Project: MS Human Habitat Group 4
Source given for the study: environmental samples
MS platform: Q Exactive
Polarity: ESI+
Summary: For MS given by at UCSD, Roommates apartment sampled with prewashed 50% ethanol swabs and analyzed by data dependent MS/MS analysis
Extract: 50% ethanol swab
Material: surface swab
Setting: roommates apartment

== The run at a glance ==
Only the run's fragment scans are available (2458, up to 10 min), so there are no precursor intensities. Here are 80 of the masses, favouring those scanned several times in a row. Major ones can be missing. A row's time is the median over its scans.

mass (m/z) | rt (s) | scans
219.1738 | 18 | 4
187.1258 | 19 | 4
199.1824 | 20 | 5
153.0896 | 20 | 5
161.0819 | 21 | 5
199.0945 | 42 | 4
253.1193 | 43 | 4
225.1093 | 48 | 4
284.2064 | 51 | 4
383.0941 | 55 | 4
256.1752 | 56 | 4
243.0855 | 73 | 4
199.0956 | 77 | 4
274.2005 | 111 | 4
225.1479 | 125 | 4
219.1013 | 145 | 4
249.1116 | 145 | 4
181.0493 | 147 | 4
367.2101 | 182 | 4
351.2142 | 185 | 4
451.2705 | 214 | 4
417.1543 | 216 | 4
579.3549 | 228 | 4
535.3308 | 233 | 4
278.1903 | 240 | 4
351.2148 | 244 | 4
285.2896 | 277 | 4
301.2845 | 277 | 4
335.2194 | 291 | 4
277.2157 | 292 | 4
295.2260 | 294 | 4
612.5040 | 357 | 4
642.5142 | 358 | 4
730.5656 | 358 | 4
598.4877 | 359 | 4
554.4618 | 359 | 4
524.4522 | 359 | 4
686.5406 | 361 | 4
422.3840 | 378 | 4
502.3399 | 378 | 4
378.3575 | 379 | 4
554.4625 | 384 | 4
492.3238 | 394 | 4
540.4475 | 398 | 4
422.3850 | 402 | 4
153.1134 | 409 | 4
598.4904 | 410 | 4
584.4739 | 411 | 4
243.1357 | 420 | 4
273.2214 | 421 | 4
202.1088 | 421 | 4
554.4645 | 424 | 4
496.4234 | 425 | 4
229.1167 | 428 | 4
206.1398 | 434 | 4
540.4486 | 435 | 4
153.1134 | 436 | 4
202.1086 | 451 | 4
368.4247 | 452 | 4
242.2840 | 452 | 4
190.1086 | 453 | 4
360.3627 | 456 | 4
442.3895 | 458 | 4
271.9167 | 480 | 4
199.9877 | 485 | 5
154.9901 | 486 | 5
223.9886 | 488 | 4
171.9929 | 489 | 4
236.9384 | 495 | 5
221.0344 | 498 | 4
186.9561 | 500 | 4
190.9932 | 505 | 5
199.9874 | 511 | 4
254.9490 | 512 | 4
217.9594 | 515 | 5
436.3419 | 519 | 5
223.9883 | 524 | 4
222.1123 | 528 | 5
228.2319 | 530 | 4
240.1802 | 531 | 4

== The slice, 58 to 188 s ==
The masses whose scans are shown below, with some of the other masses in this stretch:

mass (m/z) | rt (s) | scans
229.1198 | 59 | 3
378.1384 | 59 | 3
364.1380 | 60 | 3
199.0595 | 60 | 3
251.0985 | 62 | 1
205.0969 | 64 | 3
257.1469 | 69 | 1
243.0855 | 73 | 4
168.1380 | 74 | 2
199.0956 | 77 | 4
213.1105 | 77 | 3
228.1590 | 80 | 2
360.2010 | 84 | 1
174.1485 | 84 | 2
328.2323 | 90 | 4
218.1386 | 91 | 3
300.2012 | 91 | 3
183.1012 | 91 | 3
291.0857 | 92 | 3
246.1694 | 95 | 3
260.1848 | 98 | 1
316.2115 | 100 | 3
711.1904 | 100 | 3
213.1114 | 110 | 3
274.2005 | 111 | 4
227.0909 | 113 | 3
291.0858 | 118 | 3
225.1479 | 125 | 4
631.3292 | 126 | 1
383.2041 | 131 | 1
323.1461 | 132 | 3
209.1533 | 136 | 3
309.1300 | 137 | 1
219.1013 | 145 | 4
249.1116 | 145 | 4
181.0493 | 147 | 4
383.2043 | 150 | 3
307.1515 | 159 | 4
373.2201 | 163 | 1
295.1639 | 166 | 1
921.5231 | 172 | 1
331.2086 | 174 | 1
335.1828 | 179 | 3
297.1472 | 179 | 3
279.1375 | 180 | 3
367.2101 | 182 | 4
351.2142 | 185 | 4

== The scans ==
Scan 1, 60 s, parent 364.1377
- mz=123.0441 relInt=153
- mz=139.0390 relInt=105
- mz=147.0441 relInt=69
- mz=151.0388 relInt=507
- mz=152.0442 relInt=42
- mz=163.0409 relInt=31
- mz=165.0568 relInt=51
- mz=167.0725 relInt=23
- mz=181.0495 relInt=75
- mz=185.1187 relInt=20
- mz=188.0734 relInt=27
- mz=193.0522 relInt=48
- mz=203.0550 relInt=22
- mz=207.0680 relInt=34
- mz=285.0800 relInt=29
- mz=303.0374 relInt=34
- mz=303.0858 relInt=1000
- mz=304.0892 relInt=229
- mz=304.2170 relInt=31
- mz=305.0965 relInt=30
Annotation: Tentative composition C18H22NO7+.
Fragment ions:
303.0858 C16H15O6+
181.0495 C9H9O4+
151.0388 C8H7O3+
147.0441 C9H7O2+
139.0390 C7H7O3+
123.0441 C7H7O2+

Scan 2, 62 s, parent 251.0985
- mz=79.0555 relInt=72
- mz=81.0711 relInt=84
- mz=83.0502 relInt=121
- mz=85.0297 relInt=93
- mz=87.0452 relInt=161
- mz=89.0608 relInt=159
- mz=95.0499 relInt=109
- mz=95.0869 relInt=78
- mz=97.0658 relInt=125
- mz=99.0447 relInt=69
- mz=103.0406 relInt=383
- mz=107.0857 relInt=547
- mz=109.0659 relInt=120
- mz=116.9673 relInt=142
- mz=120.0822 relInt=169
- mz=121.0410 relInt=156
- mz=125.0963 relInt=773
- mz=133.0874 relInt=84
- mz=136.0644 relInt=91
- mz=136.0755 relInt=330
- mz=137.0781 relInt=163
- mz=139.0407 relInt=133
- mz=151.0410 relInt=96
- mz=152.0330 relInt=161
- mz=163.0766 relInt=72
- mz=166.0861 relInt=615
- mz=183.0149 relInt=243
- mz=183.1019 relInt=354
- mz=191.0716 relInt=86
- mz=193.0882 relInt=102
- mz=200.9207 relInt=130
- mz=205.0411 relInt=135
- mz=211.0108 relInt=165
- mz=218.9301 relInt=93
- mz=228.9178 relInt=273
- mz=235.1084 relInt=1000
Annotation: Fragments with one fitting formula: 125.0963 C8H13O+. No formula scored well. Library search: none.

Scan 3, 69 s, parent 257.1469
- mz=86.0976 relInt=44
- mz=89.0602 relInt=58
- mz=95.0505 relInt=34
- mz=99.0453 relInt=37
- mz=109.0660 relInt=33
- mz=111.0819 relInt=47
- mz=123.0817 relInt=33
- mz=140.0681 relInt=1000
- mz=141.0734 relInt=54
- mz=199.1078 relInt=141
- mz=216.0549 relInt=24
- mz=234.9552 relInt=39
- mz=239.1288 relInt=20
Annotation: Ion formula C10H22N2NaO4+; adduct and structure open. A better scan would help confirm this.
Fragment ions:
140.0681 C5H11NNaO2+
89.0602 C4H9O2+

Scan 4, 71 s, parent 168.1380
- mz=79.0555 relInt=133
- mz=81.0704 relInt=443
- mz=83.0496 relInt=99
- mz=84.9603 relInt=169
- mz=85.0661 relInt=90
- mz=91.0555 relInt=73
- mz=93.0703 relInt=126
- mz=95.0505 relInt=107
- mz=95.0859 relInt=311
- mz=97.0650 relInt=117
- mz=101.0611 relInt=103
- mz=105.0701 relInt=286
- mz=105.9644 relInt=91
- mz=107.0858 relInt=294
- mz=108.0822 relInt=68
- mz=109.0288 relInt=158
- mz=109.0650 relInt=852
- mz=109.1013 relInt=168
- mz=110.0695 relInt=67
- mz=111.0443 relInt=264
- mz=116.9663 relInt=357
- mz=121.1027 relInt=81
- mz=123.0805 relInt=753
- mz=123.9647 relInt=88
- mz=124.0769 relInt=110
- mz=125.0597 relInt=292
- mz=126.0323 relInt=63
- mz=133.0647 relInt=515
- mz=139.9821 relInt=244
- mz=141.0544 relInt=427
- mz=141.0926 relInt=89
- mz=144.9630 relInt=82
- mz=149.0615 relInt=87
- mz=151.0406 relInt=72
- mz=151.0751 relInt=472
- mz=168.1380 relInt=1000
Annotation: Ion C10H18NO+, likely [M+NH4]+ of C10H14O; structure open.

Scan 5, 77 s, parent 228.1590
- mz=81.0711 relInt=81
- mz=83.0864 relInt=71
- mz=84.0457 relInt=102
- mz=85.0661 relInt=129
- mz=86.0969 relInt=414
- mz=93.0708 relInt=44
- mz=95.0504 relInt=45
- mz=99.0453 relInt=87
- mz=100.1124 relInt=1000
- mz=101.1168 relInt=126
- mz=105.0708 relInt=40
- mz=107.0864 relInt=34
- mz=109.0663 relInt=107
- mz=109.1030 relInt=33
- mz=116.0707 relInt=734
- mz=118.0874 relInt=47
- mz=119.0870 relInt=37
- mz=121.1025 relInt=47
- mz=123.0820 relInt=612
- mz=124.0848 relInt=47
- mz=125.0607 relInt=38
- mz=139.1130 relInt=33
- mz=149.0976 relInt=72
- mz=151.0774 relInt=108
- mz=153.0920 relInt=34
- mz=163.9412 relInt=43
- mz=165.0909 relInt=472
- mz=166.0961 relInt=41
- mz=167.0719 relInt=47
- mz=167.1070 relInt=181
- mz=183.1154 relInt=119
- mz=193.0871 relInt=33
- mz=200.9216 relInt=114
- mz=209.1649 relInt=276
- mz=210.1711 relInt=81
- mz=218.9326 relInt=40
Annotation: Ion C12H22NO3+, likely [M+H]+ of C12H21NO3; structure open. A better scan would help confirm this.
Fragment ions:
167.1070 C10H15O2+
165.0909 C10H13O2+
116.0707 C5H10NO2+
105.0708 C8H9+
100.1124 C6H14N+
93.0708 C7H9+
86.0969 C5H12N+
83.0864 C6H11+

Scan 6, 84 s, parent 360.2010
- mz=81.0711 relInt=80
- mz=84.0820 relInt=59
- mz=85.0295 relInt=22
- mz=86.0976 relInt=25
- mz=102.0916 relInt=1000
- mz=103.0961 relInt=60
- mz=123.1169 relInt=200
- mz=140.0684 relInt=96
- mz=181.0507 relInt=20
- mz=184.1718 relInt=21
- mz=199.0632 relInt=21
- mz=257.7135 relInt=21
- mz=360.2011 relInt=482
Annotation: Fragments with one fitting formula: 123.1169 C9H15+, 102.0916 C5H12NO+. Formula candidates: C17H30NO7+, score 0.11. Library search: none.

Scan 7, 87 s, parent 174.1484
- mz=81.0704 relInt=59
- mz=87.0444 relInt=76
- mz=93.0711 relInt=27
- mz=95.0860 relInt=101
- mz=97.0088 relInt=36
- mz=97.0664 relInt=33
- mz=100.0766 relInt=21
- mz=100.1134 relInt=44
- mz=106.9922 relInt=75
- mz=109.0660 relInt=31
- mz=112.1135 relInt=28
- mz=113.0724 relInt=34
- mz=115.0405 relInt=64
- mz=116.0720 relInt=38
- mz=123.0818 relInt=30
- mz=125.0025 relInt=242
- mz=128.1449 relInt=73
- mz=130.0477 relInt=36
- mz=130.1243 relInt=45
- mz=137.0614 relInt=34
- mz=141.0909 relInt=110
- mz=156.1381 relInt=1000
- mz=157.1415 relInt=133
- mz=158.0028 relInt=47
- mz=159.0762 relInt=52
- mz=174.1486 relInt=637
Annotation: Ion C9H20NO2+, likely [M+H]+ of C9H19NO2; structure open.
Fragment ions:
174.1486 C9H20NO2+ (precursor)
156.1381 C9H18NO+
95.0860 C7H11+
87.0444 C4H7O2+
81.0704 C6H9+

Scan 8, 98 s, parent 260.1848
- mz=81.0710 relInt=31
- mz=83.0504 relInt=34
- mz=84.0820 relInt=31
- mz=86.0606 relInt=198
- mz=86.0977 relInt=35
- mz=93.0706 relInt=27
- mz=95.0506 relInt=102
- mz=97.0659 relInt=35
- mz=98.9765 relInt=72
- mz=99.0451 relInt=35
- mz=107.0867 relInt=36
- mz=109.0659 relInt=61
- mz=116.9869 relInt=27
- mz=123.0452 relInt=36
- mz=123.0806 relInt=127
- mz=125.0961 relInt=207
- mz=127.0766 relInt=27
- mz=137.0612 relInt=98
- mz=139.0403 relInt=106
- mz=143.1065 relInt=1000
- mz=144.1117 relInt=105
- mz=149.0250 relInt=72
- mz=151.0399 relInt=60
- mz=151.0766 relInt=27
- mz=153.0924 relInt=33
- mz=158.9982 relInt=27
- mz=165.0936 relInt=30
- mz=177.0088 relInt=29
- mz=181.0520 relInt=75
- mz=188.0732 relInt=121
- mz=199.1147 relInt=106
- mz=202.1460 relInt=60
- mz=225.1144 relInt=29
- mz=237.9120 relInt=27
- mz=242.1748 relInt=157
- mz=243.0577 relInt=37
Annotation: Ion C13H26NO4+, likely [M+NH4]+ of C13H22O4; structure open. A better scan would help confirm this.
Fragment ions:
242.1748 C13H24NO3+
143.1065 C8H15O2+
125.0961 C8H13O+
123.0806 C8H11O+
109.0659 C7H9O+

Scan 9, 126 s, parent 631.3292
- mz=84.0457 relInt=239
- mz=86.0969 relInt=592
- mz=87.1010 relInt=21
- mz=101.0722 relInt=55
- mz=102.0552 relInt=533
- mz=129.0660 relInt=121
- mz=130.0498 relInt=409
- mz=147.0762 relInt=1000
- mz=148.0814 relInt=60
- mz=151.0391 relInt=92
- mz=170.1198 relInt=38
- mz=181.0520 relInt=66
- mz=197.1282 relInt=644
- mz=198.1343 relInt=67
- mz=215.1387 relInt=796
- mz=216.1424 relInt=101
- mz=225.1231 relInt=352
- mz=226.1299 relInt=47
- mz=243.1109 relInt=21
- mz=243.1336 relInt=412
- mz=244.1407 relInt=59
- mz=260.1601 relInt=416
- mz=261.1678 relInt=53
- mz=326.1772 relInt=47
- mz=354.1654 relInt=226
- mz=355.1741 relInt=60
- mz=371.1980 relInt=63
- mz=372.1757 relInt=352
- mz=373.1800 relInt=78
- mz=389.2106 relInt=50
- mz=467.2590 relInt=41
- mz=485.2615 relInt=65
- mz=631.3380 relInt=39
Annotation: Fragments with one fitting formula: 147.0762 C5H11N2O3+, 130.0498 C5H8NO3+, 129.0660 C5H9N2O2+, 102.0552 C4H8NO2+, 86.0969 C5H12N+. Often a marker: 86.0969 (leucine or isoleucine immonium); isomers are possible. Formula candidates: C27H47N6O11+, score 0.08. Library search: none.

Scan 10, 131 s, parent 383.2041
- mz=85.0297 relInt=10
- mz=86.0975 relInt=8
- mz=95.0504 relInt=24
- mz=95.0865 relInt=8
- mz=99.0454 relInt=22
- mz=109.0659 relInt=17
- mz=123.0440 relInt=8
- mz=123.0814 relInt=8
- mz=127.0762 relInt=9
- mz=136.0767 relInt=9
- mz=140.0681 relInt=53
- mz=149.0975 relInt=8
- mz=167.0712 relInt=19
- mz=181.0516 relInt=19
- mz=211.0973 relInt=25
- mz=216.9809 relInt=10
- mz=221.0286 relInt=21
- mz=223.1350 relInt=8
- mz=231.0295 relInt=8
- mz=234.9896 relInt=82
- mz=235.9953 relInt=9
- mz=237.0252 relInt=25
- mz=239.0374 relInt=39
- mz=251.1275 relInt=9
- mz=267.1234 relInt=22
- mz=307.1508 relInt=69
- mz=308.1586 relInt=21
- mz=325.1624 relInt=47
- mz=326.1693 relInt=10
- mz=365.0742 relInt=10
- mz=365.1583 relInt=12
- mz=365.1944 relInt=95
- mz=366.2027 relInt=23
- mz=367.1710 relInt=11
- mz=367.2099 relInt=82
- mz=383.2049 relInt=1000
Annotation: Precursor loses H2O to 365.1944. Fragments with one fitting formula: 123.0440 C7H7O2+. No formula scored well. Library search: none.

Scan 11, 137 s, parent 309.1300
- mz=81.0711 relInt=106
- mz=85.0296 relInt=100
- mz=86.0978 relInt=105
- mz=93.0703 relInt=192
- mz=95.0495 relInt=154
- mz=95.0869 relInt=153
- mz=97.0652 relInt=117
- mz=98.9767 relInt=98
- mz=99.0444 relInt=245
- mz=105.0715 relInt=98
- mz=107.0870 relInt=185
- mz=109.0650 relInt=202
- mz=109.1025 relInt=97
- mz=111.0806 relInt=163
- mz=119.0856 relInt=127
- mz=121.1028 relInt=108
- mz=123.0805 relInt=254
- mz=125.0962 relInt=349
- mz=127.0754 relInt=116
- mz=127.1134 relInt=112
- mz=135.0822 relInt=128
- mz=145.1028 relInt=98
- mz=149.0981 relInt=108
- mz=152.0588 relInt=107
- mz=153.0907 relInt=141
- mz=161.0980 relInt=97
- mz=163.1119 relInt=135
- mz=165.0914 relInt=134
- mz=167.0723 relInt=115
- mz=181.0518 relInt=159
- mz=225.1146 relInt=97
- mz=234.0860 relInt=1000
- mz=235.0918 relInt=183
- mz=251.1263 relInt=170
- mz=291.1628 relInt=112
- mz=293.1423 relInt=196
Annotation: Fragments with one fitting formula: 163.1119 C11H15O+, 127.0754 C7H11O2+, 125.0962 C8H13O+, 123.0805 C8H11O+, 119.0856 C9H11+, 111.0806 C7H11O+, 109.0650 C7H9O+, 99.0444 C5H7O2+, 97.0652 C6H9O+, 95.0495 C6H7O+, 93.0703 C7H9+. No formula scored well. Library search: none.

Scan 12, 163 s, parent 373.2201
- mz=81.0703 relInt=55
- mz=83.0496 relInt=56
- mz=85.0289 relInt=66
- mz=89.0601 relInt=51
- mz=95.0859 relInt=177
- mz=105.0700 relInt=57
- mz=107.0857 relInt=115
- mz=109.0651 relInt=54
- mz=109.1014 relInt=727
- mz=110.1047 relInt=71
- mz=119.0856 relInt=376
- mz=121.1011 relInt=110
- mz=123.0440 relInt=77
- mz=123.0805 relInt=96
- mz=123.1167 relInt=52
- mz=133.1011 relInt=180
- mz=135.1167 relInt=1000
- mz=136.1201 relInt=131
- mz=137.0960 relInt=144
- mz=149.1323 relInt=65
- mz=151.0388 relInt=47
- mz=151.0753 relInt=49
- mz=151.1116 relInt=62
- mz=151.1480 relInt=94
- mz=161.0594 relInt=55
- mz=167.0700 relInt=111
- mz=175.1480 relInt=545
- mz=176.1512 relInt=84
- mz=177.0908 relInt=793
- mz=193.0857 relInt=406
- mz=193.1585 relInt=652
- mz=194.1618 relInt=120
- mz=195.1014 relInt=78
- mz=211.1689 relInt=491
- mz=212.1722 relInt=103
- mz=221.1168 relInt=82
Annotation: Ion C19H33O7+, likely [M+H]+ of C19H32O7; structure open. Class: Fatty Acyls.
Fragment ions:
211.1689 C13H23O2+
195.1014 C11H15O3+
193.1585 C13H21O+
193.0857 C11H13O3+
177.0908 C11H13O2+
175.1480 C13H19+
167.0700 C9H11O3+
161.0594 C10H9O2+
151.1480 C11H19+
151.1116 C10H15O+
151.0753 C9H11O2+
151.0388 C8H7O3+
149.1323 C11H17+
137.0960 C9H13O+
135.1167 C10H15+
133.1011 C10H13+
123.1167 C9H15+
123.0805 C8H11O+
123.0440 C7H7O2+
121.1011 C9H13+
119.0856 C9H11+
109.1014 C8H13+
109.0651 C7H9O+
107.0857 C8H11+
105.0700 C8H9+
95.0859 C7H11+
89.0601 C4H9O2+
85.0289 C4H5O2+
83.0496 C5H7O+
81.0703 C6H9+
Chance of each structure for C19H32O7 [M+H]+:
12% CC1=CC(=O)CC(C)(C)C1CCC(C)OC1OC(CO)C(O)C(O)C1O
88% something else

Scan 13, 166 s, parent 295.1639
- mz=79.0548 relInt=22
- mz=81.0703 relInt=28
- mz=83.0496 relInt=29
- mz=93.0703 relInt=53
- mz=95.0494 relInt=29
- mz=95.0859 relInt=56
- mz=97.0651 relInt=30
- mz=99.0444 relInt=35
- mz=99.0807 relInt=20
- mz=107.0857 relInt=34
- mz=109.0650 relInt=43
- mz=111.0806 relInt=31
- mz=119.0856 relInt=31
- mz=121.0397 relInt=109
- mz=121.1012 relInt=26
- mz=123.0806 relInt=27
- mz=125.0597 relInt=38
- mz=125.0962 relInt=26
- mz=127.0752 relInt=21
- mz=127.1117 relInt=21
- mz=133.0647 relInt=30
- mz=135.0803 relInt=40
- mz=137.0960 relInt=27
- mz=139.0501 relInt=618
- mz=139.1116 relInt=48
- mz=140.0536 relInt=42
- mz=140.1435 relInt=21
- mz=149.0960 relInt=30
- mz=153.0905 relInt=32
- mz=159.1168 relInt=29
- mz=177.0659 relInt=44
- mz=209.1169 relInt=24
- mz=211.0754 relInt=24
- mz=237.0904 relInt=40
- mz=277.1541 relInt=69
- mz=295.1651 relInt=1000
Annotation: Ion C15H23N2O4+, likely [M+H]+ of C15H22N2O4; structure open.
Fragment ions:
295.1651 C15H23N2O4+ (precursor)
277.1541 C15H21N2O3+
177.0659 C9H9N2O2+
159.1168 C12H15+
153.0905 C9H13O2+
149.0960 C10H13O+
139.1116 C9H15O+
139.0501 C6H7N2O2+
137.0960 C9H13O+
135.0803 C9H11O+
133.0647 C9H9O+
125.0962 C8H13O+
125.0597 C7H9O2+
123.0806 C8H11O+
121.1012 C9H13+
121.0397 C6H5N2O+
119.0856 C9H11+
111.0806 C7H11O+
109.0650 C7H9O+
107.0857 C8H11+
99.0444 C5H7O2+
97.0651 C6H9O+
95.0859 C7H11+
95.0494 C6H7O+
93.0703 C7H9+
83.0496 C5H7O+
81.0703 C6H9+

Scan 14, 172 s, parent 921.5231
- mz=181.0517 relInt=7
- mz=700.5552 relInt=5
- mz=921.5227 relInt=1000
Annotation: Tentative composition C40H82NaO21+. This ion alone may not settle the call.

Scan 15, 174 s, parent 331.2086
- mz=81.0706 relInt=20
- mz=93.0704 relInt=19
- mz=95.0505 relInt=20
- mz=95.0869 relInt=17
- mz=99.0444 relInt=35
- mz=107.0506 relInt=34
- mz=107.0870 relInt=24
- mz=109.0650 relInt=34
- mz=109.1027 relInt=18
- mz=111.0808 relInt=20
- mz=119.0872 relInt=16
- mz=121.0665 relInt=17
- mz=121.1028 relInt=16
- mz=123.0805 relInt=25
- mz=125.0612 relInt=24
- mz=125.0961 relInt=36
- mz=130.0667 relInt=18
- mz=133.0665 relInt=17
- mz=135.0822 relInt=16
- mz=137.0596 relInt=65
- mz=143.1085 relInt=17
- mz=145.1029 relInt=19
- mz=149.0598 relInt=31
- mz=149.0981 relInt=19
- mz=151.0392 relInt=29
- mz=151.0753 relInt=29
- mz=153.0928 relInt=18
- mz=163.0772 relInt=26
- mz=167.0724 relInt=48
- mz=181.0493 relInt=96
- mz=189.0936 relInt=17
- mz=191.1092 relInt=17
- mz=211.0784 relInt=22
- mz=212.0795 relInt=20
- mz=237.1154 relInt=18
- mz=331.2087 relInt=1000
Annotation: Fragments with one fitting formula: 125.0961 C8H13O+, 123.0805 C8H11O+, 111.0808 C7H11O+, 109.0650 C7H9O+, 99.0444 C5H7O2+, 93.0704 C7H9+, 81.0706 C6H9+. No formula scored well. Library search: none.

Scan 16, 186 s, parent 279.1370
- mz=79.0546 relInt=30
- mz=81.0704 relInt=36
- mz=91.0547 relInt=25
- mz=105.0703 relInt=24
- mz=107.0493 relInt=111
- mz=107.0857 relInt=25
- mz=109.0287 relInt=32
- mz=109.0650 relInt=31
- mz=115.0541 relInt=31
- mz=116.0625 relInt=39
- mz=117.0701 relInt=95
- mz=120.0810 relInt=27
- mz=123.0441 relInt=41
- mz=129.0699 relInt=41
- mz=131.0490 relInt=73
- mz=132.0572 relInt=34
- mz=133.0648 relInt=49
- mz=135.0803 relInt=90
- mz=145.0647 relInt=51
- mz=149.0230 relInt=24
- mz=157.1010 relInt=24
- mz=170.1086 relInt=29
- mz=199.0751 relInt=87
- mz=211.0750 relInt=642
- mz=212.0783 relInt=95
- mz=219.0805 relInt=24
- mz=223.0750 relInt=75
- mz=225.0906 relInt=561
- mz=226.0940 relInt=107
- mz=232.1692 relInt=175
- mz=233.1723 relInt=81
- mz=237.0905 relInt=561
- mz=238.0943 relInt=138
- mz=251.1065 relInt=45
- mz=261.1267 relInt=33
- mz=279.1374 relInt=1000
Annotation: Tentatively Oc1ccc2cc1Oc1ccc(cc1)CCC=CC=CC2 or a related isomer (C19H18O2, [M+H]+).
Fragment ions:
279.1374 C19H19O2+ (precursor)
261.1267 C19H17O+
251.1065 C17H15O2+
237.0905 C16H13O2+
225.0906 C15H13O2+
223.0750 C15H11O2+
211.0750 C14H11O2+
199.0751 C13H11O2+
145.0647 C10H9O+
135.0803 C9H11O+
133.0648 C9H9O+
131.0490 C9H7O+
129.0699 C10H9+
123.0441 C7H7O2+
117.0701 C9H9+
115.0541 C9H7+
109.0650 C7H9O+
109.0287 C6H5O2+
107.0493 C7H7O+
81.0704 C6H9+
79.0546 C6H7+
Chance of each structure for C19H18O2 [M+H]+:
41% Oc1ccc2cc1Oc1ccc(cc1)CCC=CC=CC2
3% Oc1ccc2cc1-c1cc(ccc1O)CCC=CC=CC2
56% something else

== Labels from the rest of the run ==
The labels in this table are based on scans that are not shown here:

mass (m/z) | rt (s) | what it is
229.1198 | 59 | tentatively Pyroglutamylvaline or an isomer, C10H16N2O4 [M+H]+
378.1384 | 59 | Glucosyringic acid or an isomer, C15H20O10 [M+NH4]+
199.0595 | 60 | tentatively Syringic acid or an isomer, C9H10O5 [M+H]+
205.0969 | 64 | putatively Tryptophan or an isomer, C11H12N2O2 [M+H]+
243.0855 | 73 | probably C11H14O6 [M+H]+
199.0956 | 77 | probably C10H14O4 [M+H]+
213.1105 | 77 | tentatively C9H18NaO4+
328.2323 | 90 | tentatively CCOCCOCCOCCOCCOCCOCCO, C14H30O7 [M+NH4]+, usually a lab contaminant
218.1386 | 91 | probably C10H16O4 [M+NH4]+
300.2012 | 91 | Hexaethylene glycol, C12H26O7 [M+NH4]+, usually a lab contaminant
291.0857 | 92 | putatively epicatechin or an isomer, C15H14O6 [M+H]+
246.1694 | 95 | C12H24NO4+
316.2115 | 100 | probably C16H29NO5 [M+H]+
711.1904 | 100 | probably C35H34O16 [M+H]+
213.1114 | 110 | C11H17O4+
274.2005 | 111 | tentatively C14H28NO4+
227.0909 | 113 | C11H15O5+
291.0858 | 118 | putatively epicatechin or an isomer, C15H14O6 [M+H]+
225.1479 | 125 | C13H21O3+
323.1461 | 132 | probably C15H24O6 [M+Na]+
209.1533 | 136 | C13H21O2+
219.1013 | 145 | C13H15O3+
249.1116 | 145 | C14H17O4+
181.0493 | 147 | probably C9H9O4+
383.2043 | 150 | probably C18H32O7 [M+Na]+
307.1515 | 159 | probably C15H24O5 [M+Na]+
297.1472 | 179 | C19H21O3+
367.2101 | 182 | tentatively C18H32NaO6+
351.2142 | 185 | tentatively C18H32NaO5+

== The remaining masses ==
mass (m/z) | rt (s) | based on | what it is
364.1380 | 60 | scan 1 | tentatively C18H22NO7+
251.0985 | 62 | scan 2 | no label
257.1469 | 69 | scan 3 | probably C10H22N2NaO4+
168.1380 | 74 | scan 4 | probably C10H14O [M+NH4]+
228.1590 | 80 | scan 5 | probably C12H21NO3 [M+H]+
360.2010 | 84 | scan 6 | no label
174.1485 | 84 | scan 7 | probably C9H19NO2 [M+H]+
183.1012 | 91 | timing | probably [M+H-H2O]+ of the molecule that gives 218.1386 (C10H16O4)
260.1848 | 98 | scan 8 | probably C13H22O4 [M+NH4]+
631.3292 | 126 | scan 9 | no label
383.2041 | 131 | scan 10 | no label
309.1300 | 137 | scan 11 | no label
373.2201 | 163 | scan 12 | probably C19H32O7 [M+H]+
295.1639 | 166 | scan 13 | probably C15H22N2O4 [M+H]+
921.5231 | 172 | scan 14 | tentatively C40H82NaO21+
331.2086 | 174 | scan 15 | no label
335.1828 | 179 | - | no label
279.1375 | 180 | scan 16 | tentatively Oc1ccc2cc1Oc1ccc(cc1)CCC=CC=CC2 or an isomer, C19H18O2 [M+H]+

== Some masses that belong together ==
- At 91 s, 2 masses probably come from one molecule, C10H16O4: 218.1386 [M+NH4]+ and 183.1012 [M+H-H2O]+.